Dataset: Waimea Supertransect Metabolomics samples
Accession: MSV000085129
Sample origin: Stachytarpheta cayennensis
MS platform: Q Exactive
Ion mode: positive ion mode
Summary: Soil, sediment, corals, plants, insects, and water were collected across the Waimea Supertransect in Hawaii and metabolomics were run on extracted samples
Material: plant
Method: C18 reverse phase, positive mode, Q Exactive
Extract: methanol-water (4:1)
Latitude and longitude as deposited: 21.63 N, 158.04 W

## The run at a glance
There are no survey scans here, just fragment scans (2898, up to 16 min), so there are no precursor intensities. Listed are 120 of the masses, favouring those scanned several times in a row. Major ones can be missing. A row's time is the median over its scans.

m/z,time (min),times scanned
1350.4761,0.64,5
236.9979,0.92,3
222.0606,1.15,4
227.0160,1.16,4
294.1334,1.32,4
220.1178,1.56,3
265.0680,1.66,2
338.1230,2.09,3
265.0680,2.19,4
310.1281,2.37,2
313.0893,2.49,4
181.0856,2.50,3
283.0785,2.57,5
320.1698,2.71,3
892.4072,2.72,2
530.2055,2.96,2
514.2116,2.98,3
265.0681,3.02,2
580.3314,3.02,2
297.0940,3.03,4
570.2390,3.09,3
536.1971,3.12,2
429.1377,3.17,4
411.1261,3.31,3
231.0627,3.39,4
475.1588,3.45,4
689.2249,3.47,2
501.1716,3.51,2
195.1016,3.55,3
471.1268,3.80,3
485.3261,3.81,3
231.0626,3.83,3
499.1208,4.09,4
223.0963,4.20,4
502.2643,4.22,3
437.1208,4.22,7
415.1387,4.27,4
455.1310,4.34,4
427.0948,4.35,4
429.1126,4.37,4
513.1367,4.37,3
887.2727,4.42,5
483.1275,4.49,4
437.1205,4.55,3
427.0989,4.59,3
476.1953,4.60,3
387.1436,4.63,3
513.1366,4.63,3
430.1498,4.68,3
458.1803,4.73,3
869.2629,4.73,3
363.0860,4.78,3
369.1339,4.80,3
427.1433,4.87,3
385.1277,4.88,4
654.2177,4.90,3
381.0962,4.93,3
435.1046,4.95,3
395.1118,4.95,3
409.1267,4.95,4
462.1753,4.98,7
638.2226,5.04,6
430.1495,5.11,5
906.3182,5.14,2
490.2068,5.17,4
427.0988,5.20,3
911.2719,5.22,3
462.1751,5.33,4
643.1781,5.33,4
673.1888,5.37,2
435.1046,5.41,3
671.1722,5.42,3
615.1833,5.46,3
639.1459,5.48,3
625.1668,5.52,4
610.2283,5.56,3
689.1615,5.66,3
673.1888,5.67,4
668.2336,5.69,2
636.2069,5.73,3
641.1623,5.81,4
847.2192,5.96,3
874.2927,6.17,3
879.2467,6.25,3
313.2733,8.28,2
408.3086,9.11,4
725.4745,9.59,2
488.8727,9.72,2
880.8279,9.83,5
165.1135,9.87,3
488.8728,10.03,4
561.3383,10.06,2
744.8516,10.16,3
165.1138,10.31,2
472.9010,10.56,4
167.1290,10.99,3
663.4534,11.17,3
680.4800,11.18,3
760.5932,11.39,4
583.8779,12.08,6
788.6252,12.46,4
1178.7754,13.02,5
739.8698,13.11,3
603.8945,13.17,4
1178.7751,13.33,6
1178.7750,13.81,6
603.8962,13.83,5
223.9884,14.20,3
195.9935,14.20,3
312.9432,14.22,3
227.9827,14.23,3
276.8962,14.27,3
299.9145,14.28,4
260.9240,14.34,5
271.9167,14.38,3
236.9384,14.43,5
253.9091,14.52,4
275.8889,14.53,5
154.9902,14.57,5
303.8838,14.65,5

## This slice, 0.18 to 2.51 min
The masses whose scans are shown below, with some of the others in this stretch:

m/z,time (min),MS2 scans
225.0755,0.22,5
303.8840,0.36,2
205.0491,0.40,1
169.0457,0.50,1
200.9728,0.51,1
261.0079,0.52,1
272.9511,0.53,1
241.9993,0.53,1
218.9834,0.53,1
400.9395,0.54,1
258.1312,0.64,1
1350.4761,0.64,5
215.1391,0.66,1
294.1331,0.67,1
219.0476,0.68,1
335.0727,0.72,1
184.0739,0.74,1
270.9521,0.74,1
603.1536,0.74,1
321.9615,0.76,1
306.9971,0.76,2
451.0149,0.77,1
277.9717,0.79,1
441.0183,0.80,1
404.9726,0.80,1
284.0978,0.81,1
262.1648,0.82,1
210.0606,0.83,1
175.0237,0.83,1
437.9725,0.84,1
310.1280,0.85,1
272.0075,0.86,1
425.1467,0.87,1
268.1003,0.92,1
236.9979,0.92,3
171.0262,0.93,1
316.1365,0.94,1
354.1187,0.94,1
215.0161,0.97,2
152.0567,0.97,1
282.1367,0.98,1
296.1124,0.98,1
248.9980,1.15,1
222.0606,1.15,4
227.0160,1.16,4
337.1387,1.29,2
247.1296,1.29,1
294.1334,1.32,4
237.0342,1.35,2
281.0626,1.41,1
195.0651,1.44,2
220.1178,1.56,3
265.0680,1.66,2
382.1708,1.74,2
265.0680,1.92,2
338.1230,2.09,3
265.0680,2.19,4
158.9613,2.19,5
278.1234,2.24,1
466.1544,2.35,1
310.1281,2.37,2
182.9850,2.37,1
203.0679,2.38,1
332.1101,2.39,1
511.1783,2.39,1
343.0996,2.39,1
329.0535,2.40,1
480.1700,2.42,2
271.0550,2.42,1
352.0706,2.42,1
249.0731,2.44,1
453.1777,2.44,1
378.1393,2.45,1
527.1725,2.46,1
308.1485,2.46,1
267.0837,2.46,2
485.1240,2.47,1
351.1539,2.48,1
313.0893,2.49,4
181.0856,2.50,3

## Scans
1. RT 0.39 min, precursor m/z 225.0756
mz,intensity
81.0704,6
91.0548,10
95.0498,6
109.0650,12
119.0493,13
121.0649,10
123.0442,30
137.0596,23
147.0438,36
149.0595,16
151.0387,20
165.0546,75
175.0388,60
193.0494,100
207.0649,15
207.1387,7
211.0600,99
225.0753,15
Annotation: C11H13O5+; most likely C11H12O5 as [M+H]+. No structure assigned.
Assigned peaks:
  m/z 81.0704 C6H9+
  m/z 91.0548 C7H7+
  m/z 95.0498 C6H7O+
  m/z 109.0650 C7H9O+
  m/z 119.0493 C8H7O+
  m/z 121.0649 C8H9O+
  m/z 123.0442 C7H7O2+
  m/z 137.0596 C8H9O2+ loss of C3H4O3
  m/z 147.0438 C9H7O2+ loss of C2H6O3
  m/z 149.0595 C9H9O2+ loss of C2H4O3
  m/z 151.0387 C8H7O3+ loss of C3H6O2
  m/z 165.0546 C9H9O3+ loss of C2H4O2
  m/z 175.0388 C10H7O3+
  m/z 193.0494 C10H9O4+ loss of CH4O
  m/z 207.0649 C11H11O4+ loss of H2O
  m/z 211.0600 C10H11O5+ loss of CH2
  m/z 225.0753 C11H13O5+ precursor
Candidates for C11H12O5 [M+H]+, with the chance of each:
  0.08 Elenolide, CC=C(C=O)C1CC(=O)OC=C1C(=O)OC
  0.07 COC(=O)C1=COC2OC(=O)C3CCC1C23
  0.05 CC=C1C(=O)OC2CC1C(C(=O)OC)=CO2
  0.04 4-[3-(methoxymethyl)furan-2-yl]oxane-2,6-dione, COCc1ccoc1C1CC(=O)OC(=O)C1
  0.76 not listed

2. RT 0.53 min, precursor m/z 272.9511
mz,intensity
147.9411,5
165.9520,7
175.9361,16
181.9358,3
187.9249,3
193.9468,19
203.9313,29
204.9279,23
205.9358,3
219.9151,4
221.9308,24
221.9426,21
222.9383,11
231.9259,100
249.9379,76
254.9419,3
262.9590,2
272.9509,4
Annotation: Likely inorganic or metal-containing ion.

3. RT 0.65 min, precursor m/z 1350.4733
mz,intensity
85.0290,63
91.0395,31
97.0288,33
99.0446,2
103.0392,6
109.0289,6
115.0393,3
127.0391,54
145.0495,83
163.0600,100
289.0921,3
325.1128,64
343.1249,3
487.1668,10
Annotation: Low-mass fragments fit 127.0391 C6H7O3+, 109.0289 C6H5O2+, 103.0392 C4H7O3+, 97.0288 C5H5O2+, 91.0395 C3H7O3+, 85.0290 C4H5O2+.

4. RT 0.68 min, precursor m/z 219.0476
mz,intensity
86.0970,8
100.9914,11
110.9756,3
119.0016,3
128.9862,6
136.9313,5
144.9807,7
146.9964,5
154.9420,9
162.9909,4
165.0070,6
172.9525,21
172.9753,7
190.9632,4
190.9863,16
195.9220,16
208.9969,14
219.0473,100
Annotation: Likely inorganic or metal-containing ion. A better scan would help confirm this.

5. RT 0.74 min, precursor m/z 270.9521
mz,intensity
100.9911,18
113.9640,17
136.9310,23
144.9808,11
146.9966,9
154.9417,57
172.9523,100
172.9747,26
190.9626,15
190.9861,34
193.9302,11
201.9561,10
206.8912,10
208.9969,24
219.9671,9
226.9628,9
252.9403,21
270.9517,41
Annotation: Likely inorganic or metal-containing ion.

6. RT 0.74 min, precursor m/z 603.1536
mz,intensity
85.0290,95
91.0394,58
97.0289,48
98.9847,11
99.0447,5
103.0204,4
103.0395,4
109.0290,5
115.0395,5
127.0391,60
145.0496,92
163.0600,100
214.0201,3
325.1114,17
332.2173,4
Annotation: Low-mass fragments fit 145.0496 C6H9O4+, 127.0391 C6H7O3+, 109.0290 C6H5O2+, 97.0289 C5H5O2+, 91.0394 C3H7O3+, 85.0290 C4H5O2+.

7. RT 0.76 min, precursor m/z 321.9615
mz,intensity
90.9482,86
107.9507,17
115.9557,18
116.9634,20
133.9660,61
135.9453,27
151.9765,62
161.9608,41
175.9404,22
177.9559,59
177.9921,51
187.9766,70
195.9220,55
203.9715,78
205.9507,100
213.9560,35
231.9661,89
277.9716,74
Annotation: Likely inorganic or metal-containing ion.

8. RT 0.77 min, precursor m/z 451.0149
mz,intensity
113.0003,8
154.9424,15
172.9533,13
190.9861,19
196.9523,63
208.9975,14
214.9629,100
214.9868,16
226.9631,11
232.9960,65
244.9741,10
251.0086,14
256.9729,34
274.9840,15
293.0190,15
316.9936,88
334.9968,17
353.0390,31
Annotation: Losses from the precursor: H3PO4 to 353.0390, C6H8O6 to 274.9840.

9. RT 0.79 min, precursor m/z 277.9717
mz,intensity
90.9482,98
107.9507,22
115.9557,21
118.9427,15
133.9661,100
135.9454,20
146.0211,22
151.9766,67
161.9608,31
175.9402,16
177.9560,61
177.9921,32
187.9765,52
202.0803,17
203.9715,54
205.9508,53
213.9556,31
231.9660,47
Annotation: Likely inorganic or metal-containing ion.

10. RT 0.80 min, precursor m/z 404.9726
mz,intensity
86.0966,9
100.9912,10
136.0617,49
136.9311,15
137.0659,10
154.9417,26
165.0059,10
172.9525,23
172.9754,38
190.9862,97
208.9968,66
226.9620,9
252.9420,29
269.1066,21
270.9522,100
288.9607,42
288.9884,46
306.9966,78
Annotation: Likely inorganic or metal-containing ion.

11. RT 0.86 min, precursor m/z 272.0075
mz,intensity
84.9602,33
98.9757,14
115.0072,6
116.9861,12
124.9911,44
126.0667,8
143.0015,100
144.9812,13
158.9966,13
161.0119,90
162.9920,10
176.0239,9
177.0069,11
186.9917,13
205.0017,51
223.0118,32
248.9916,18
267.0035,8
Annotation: Likely calcium adduct ion: CaC8H10NO7+.

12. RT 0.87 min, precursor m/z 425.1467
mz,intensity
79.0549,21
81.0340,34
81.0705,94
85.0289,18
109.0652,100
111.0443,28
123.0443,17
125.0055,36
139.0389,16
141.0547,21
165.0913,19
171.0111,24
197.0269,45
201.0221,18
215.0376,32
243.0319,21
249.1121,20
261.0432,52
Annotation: Low-mass fragments fit 141.0547 C7H9O3+, 139.0389 C7H7O3+, 123.0443 C7H7O2+, 111.0443 C6H7O2+, 109.0652 C7H9O+, 85.0289 C4H5O2+, 81.0705 C6H9+, 81.0340 C5H5O+, 79.0549 C6H7+.

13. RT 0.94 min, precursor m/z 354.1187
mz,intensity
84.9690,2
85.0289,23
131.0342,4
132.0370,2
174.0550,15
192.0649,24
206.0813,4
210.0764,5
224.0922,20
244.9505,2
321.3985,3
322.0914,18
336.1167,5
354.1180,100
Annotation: Ion formula C16H20NO8+; adduct and structure open.
Assigned peaks:
  m/z 85.0289 C4H5O2+
  m/z 131.0342 C5H7O4+
  m/z 174.0550 C10H8NO2+
  m/z 206.0813 C11H12NO3+
  m/z 210.0764 C10H12NO4+
  m/z 224.0922 C11H14NO4+
  m/z 354.1180 C16H20NO8+ precursor

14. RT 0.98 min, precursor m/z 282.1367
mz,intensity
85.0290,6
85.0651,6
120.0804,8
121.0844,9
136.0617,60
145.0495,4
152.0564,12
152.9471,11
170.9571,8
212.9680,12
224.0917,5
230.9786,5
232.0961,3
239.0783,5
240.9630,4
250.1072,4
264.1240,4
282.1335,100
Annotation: Low-mass fragments fit 136.0617 C5H6N5+, 85.0651 C5H9O+.

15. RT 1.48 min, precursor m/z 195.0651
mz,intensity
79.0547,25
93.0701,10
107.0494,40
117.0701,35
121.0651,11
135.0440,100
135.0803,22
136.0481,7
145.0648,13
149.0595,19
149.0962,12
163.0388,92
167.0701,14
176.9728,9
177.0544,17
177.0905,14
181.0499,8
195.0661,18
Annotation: C10H11O4+; most likely C10H10O4 as [M+H]+. No structure assigned.
Assigned peaks:
  m/z 79.0547 C6H7+
  m/z 93.0701 C7H9+
  m/z 107.0494 C7H7O+ loss of C3H4O3
  m/z 117.0701 C9H9+ loss of CH2O4
  m/z 121.0651 C8H9O+ loss of C2H2O3
  m/z 135.0440 C8H7O2+ loss of C2H4O2
  m/z 149.0595 C9H9O2+ loss of CH2O2
  m/z 163.0388 C9H7O3+ loss of CH4O
  m/z 167.0701 C9H11O3+ loss of CO
  m/z 177.0544 C10H9O3+ loss of H2O
  m/z 181.0499 C9H9O4+ loss of CH2
  m/z 195.0661 C10H11O4+ precursor

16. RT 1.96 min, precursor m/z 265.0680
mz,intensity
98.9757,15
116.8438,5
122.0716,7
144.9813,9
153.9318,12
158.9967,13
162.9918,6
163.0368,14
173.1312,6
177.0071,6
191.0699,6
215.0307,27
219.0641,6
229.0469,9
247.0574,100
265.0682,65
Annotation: C11H14NaO6+; most likely C11H14O6 as [M+Na]+. No structure assigned.
Assigned peaks:
  m/z 163.0368 C7H8NaO3+
  m/z 191.0699 C11H11O3+
  m/z 219.0641 C10H12NaO4+ loss of CH2O2
  m/z 247.0574 C11H12NaO5+ loss of H2O
  m/z 265.0682 C11H14NaO6+ precursor
Candidates for C11H14O6 [M+Na]+, with the chance of each:
  0.11 COC(=O)C1=COC(O)C2C(C)=CC(O)C12O
  0.06 COC(=O)C1=COC(O)C2C1C=CC2(O)CO
  0.04 COC(=O)C1=COC(O)=C2C(C)(O)CCC12O
  0.04 COC(=O)C1=COC(O)C2C(CO)=CCC12O (in silico)
  0.75 not listed

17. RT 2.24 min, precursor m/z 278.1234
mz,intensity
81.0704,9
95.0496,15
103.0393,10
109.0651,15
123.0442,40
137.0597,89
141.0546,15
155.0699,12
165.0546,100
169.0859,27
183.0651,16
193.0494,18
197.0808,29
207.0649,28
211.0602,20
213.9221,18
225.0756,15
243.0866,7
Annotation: C11H20NO7+; most likely C11H16O7 as [M+NH4]+. No structure assigned.
Assigned peaks:
  m/z 81.0704 C6H9+
  m/z 95.0496 C6H7O+
  m/z 103.0393 C4H7O3+
  m/z 109.0651 C7H9O+
  m/z 123.0442 C7H7O2+
  m/z 137.0597 C8H9O2+
  m/z 141.0546 C7H9O3+
  m/z 155.0699 C8H11O3+
  m/z 165.0546 C9H9O3+
  m/z 169.0859 C9H13O3+
  m/z 183.0651 C9H11O4+
  m/z 193.0494 C10H9O4+
  m/z 197.0808 C10H13O4+
  m/z 207.0649 C11H11O4+
  m/z 211.0602 C10H11O5+
  m/z 225.0756 C11H13O5+ loss of 2 H2O + NH3
  m/z 243.0866 C11H15O6+ loss of H2O + NH3

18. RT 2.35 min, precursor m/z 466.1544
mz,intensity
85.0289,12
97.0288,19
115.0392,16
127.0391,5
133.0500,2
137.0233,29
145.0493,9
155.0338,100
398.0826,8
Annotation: Tentatively O=C(O)c1ccc(OC2OC(COC3OCC(O)C(O)C3O)C(O)C(O)C2O)c(O)c1 or a related isomer (C18H24O13, [M+NH4]+).
Assigned peaks:
  m/z 85.0289 C4H5O2+
  m/z 97.0288 C5H5O2+
  m/z 115.0392 C5H7O3+
  m/z 127.0391 C6H7O3+
  m/z 137.0233 C7H5O3+
  m/z 145.0493 C6H9O4+
  m/z 155.0338 C7H7O4+

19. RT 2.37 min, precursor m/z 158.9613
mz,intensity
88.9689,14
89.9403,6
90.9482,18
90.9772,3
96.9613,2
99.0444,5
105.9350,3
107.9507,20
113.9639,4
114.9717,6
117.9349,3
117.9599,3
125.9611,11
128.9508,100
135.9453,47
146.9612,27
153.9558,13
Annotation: Likely salt cluster ion.

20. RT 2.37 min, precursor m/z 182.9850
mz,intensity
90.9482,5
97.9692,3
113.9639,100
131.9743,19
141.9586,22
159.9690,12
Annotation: Likely inorganic or metal-containing ion.

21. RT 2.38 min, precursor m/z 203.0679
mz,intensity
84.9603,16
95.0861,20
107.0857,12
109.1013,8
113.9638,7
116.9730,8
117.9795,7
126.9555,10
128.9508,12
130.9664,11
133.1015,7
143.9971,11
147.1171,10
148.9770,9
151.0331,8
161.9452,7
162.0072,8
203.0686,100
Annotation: Ion formula C10H12NaO3+; adduct and structure open. A better scan would help confirm this.

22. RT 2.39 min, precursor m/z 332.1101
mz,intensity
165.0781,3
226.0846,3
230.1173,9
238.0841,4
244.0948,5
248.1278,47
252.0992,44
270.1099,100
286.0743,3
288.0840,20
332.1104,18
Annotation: Ion formula probably C15H19NNaO6+.
Assigned peaks:
  m/z 230.1173 C14H16NO2+
  m/z 244.0948 C12H15NNaO3+ loss of C3H4O3
  m/z 248.1278 C14H18NO3+ loss of CHNaO3
  m/z 252.0992 C14H15NNaO2+ loss of CH4O4
  m/z 270.1099 C14H17NNaO3+ loss of CH2O3
  m/z 288.0840 C13H15NNaO5+ loss of C2H4O
  m/z 332.1104 C15H19NNaO6+ precursor

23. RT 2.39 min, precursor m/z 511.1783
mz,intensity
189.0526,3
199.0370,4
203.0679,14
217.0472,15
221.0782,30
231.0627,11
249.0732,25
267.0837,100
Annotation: Ion formula C22H32NaO12+; adduct and structure open.
Assigned peaks:
  m/z 199.0370 C10H8NaO3+
  m/z 203.0679 C10H12NaO3+
  m/z 217.0472 C10H10NaO4+
  m/z 221.0782 C10H14NaO4+
  m/z 231.0627 C11H12NaO4+
  m/z 249.0732 C11H14NaO5+
  m/z 267.0837 C11H16NaO6+

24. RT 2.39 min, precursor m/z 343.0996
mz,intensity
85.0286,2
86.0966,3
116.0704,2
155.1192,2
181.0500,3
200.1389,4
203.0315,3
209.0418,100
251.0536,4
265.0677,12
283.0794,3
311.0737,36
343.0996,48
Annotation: C13H20NaO9+; most likely C13H20O9 as [M+Na]+. No structure assigned.
Assigned peaks:
  m/z 209.0418 C8H10NaO5+
  m/z 251.0536 C10H12NaO6+ loss of C3H8O3
  m/z 311.0737 C12H16NaO8+ loss of CH4O
  m/z 343.0996 C13H20NaO9+ precursor
Candidates for C13H20O9 [M+Na]+, with the chance of each:
  0.07 COC1OC(CO)C(OC(C)=O)C(OC(C)=O)C1OC(C)=O
  0.05 COC1OC(COC(C)=O)C(O)C(OC(C)=O)C1OC(C)=O
  0.04 COC1(C(C)=O)OC(CO)C(O)C(O)C1(OC(C)=O)C(C)=O
  0.84 not listed

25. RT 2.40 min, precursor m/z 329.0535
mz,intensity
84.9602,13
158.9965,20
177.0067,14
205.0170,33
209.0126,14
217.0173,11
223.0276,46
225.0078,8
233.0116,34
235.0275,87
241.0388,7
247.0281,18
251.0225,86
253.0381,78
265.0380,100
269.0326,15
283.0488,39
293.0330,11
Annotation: Losses from the precursor: 2 H2O to 293.0330, CH2O2 to 283.0488, C2H4O2 to 269.0326, CH2O2 + H2O to 265.0380. Ranked ion formulas (unconfirmed): C13H14ClN2O6+, score 0.77. Top candidate: [M+H]+ of C13H13ClN2O6. If C13H14ClN2O6+: peaks explained: 293.0330 C13H10ClN2O4+, 283.0488 C12H12ClN2O4+, 269.0326 C11H10ClN2O4+, 265.0380 C12H10ClN2O3+, 253.0381 C11H10ClN2O3+, 251.0225 C11H8ClN2O3+, 247.0281 C12H8ClN2O2+, 241.0388 C10H10ClN2O3+, 235.0275 C11H8ClN2O2+, 233.0116 C11H6ClN2O2+, 223.0276 C10H8ClN2O2+, 217.0173 C11H6ClN2O+, 209.0126 C9H6ClN2O2+, 205.0170 C10H6ClN2O+, 177.0067 C5H6ClN2O3+, 158.9965 C5H4ClN2O2+.

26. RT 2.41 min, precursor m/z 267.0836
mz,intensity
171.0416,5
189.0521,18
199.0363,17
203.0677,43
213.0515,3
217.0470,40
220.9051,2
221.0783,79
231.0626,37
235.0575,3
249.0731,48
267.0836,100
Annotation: Ion formula C11H16NaO6+; adduct and structure open. Another ion of the same compound would help confirm this.
Assigned peaks:
  m/z 189.0521 C9H10NaO3+ loss of C2H6O3
  m/z 203.0677 C10H12NaO3+ loss of CH2O2 + H2O
  m/z 221.0783 C10H14NaO4+ loss of CH2O2
  m/z 249.0731 C11H14NaO5+ loss of H2O
  m/z 267.0836 C11H16NaO6+ precursor

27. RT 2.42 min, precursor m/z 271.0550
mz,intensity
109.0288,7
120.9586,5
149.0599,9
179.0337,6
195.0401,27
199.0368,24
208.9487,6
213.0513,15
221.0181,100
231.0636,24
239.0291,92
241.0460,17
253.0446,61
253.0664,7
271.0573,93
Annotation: Losses from the precursor: H2O to 253.0446, CH2O to 241.0460, CH4O to 239.0291. Low-mass fragments fit 109.0288 C6H5O2+.

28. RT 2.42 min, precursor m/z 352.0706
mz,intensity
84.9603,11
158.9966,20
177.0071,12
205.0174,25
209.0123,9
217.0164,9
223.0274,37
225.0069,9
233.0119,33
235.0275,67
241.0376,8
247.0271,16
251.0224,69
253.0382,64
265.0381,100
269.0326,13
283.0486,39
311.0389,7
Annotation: Likely metal adduct ion.

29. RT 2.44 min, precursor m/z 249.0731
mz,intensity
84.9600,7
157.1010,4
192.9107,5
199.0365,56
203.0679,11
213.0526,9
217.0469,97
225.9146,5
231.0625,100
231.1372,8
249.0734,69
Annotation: Ion formula C11H14NaO5+; adduct and structure open. Likely class: Prenol lipids.
Assigned peaks:
  m/z 203.0679 C10H12NaO3+ loss of CH2O2
  m/z 217.0469 C10H10NaO4+ loss of CH4O
  m/z 231.0625 C11H12NaO4+ loss of H2O
  m/z 249.0734 C11H14NaO5+ precursor

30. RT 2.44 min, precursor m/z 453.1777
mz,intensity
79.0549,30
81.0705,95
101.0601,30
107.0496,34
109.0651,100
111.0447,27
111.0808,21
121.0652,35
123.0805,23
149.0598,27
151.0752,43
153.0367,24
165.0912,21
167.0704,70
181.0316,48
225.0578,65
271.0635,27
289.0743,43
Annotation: Low-mass fragments fit 123.0805 C8H11O+, 121.0652 C8H9O+, 111.0808 C7H11O+, 111.0447 C6H7O2+, 109.0651 C7H9O+, 107.0496 C7H7O+, 101.0601 C5H9O2+, 81.0705 C6H9+, 79.0549 C6H7+.

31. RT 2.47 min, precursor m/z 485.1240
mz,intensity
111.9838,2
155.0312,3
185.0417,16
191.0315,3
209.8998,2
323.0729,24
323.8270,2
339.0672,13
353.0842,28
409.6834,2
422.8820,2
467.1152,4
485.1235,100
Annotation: Level 4: C21H19ClFN8O3+.
Assigned peaks:
  m/z 353.0842 C18H13ClFN5+•
  m/z 467.1152 C21H17ClFN8O2+ loss of H2O
  m/z 485.1235 C21H19ClFN8O3+ precursor

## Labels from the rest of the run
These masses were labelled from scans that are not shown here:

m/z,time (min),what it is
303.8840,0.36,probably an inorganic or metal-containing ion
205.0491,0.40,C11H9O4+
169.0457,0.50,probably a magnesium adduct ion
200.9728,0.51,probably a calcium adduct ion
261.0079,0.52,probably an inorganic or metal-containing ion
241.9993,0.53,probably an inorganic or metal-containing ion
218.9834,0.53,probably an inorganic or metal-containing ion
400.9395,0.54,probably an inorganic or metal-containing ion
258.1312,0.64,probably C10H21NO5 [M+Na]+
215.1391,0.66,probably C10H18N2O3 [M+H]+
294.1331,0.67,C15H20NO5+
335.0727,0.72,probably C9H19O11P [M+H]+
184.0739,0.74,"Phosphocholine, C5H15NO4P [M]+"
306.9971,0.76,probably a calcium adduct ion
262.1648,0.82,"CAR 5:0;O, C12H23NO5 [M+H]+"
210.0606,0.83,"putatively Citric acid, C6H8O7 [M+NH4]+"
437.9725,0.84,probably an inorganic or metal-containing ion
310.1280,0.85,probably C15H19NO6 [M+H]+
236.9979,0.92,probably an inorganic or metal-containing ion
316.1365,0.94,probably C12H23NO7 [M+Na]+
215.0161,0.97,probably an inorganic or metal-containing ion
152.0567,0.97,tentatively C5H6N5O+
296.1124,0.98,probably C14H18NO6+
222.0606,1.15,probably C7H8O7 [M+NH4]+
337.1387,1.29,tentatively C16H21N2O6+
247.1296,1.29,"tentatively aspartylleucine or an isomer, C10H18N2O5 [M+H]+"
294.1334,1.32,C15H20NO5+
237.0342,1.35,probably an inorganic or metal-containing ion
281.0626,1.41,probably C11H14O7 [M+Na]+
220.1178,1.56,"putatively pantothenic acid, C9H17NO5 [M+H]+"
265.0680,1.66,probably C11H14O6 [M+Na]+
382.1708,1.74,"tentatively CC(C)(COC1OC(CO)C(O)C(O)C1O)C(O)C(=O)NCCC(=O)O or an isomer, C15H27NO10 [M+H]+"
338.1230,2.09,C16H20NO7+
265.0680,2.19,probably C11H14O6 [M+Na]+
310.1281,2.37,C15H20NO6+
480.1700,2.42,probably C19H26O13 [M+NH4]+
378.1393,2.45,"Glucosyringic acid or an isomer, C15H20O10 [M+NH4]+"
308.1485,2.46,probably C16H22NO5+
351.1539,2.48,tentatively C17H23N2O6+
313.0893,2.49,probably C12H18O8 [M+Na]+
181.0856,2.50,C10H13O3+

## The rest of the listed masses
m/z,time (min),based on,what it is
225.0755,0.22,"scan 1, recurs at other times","probably C11H12O5 [M+H]+ (perhaps background, or a peak's tail)"
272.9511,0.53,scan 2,probably an inorganic or metal-containing ion
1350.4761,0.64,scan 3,unassigned
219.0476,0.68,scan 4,probably an inorganic or metal-containing ion
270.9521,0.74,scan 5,probably an inorganic or metal-containing ion
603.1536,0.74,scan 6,unassigned
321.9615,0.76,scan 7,probably an inorganic or metal-containing ion
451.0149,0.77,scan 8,unassigned
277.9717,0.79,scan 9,probably an inorganic or metal-containing ion
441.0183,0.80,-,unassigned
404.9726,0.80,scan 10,probably an inorganic or metal-containing ion
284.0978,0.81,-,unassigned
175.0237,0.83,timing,probably [M+H-H2O]+ of the molecule that gives 210.0606 (putatively Citric acid)
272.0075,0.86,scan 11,probably a calcium adduct ion
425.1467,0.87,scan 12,unassigned
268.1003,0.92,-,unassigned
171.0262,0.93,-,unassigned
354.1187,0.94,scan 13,C16H20NO8+
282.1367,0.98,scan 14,unassigned
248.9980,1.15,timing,probably [M+2Na-H]+ of the molecule that gives 222.0606 (C7H8O7)
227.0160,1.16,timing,probably [M+Na]+ of the molecule that gives 222.0606 (C7H8O7)
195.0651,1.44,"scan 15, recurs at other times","probably C10H10O4 [M+H]+ (perhaps background, or a peak's tail)"
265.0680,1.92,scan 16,probably C11H14O6 [M+Na]+
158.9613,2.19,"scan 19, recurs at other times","probably a salt cluster ion (perhaps background, or a peak's tail)"
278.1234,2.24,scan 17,probably C11H16O7 [M+NH4]+
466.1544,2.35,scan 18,"tentatively O=C(O)c1ccc(OC2OC(COC3OCC(O)C(O)C3O)C(O)C(O)C2O)c(O)c1 or an isomer, C18H24O13 [M+NH4]+"
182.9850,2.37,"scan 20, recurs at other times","probably an inorganic or metal-containing ion (perhaps background, or a peak's tail)"
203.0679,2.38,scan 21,probably C10H12NaO3+
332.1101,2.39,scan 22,tentatively C15H19NNaO6+
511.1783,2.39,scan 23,C22H32NaO12+
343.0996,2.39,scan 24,probably C13H20O9 [M+Na]+
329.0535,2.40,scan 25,unassigned
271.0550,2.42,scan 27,unassigned
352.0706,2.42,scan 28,probably a metal adduct ion
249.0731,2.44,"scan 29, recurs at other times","C11H14NaO5+ (perhaps background, or a peak's tail)"
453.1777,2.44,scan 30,unassigned
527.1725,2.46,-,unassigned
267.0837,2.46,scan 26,probably C11H16NaO6+
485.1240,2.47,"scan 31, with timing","C21H19ClFN8O3+, though it may just be [M+Na]+ of the molecule that gives 480.1700 (C19H26O13)"

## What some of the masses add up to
- At 0.83 min, 2 masses probably come from one molecule, putatively Citric acid (C6H8O7): 210.0606 [M+NH4]+ and 175.0237 [M+H-H2O]+.
- At 1.15 min, 3 masses probably come from one molecule, C7H8O7: 222.0606 [M+NH4]+, 227.0160 [M+Na]+ and 248.9980 [M+2Na-H]+.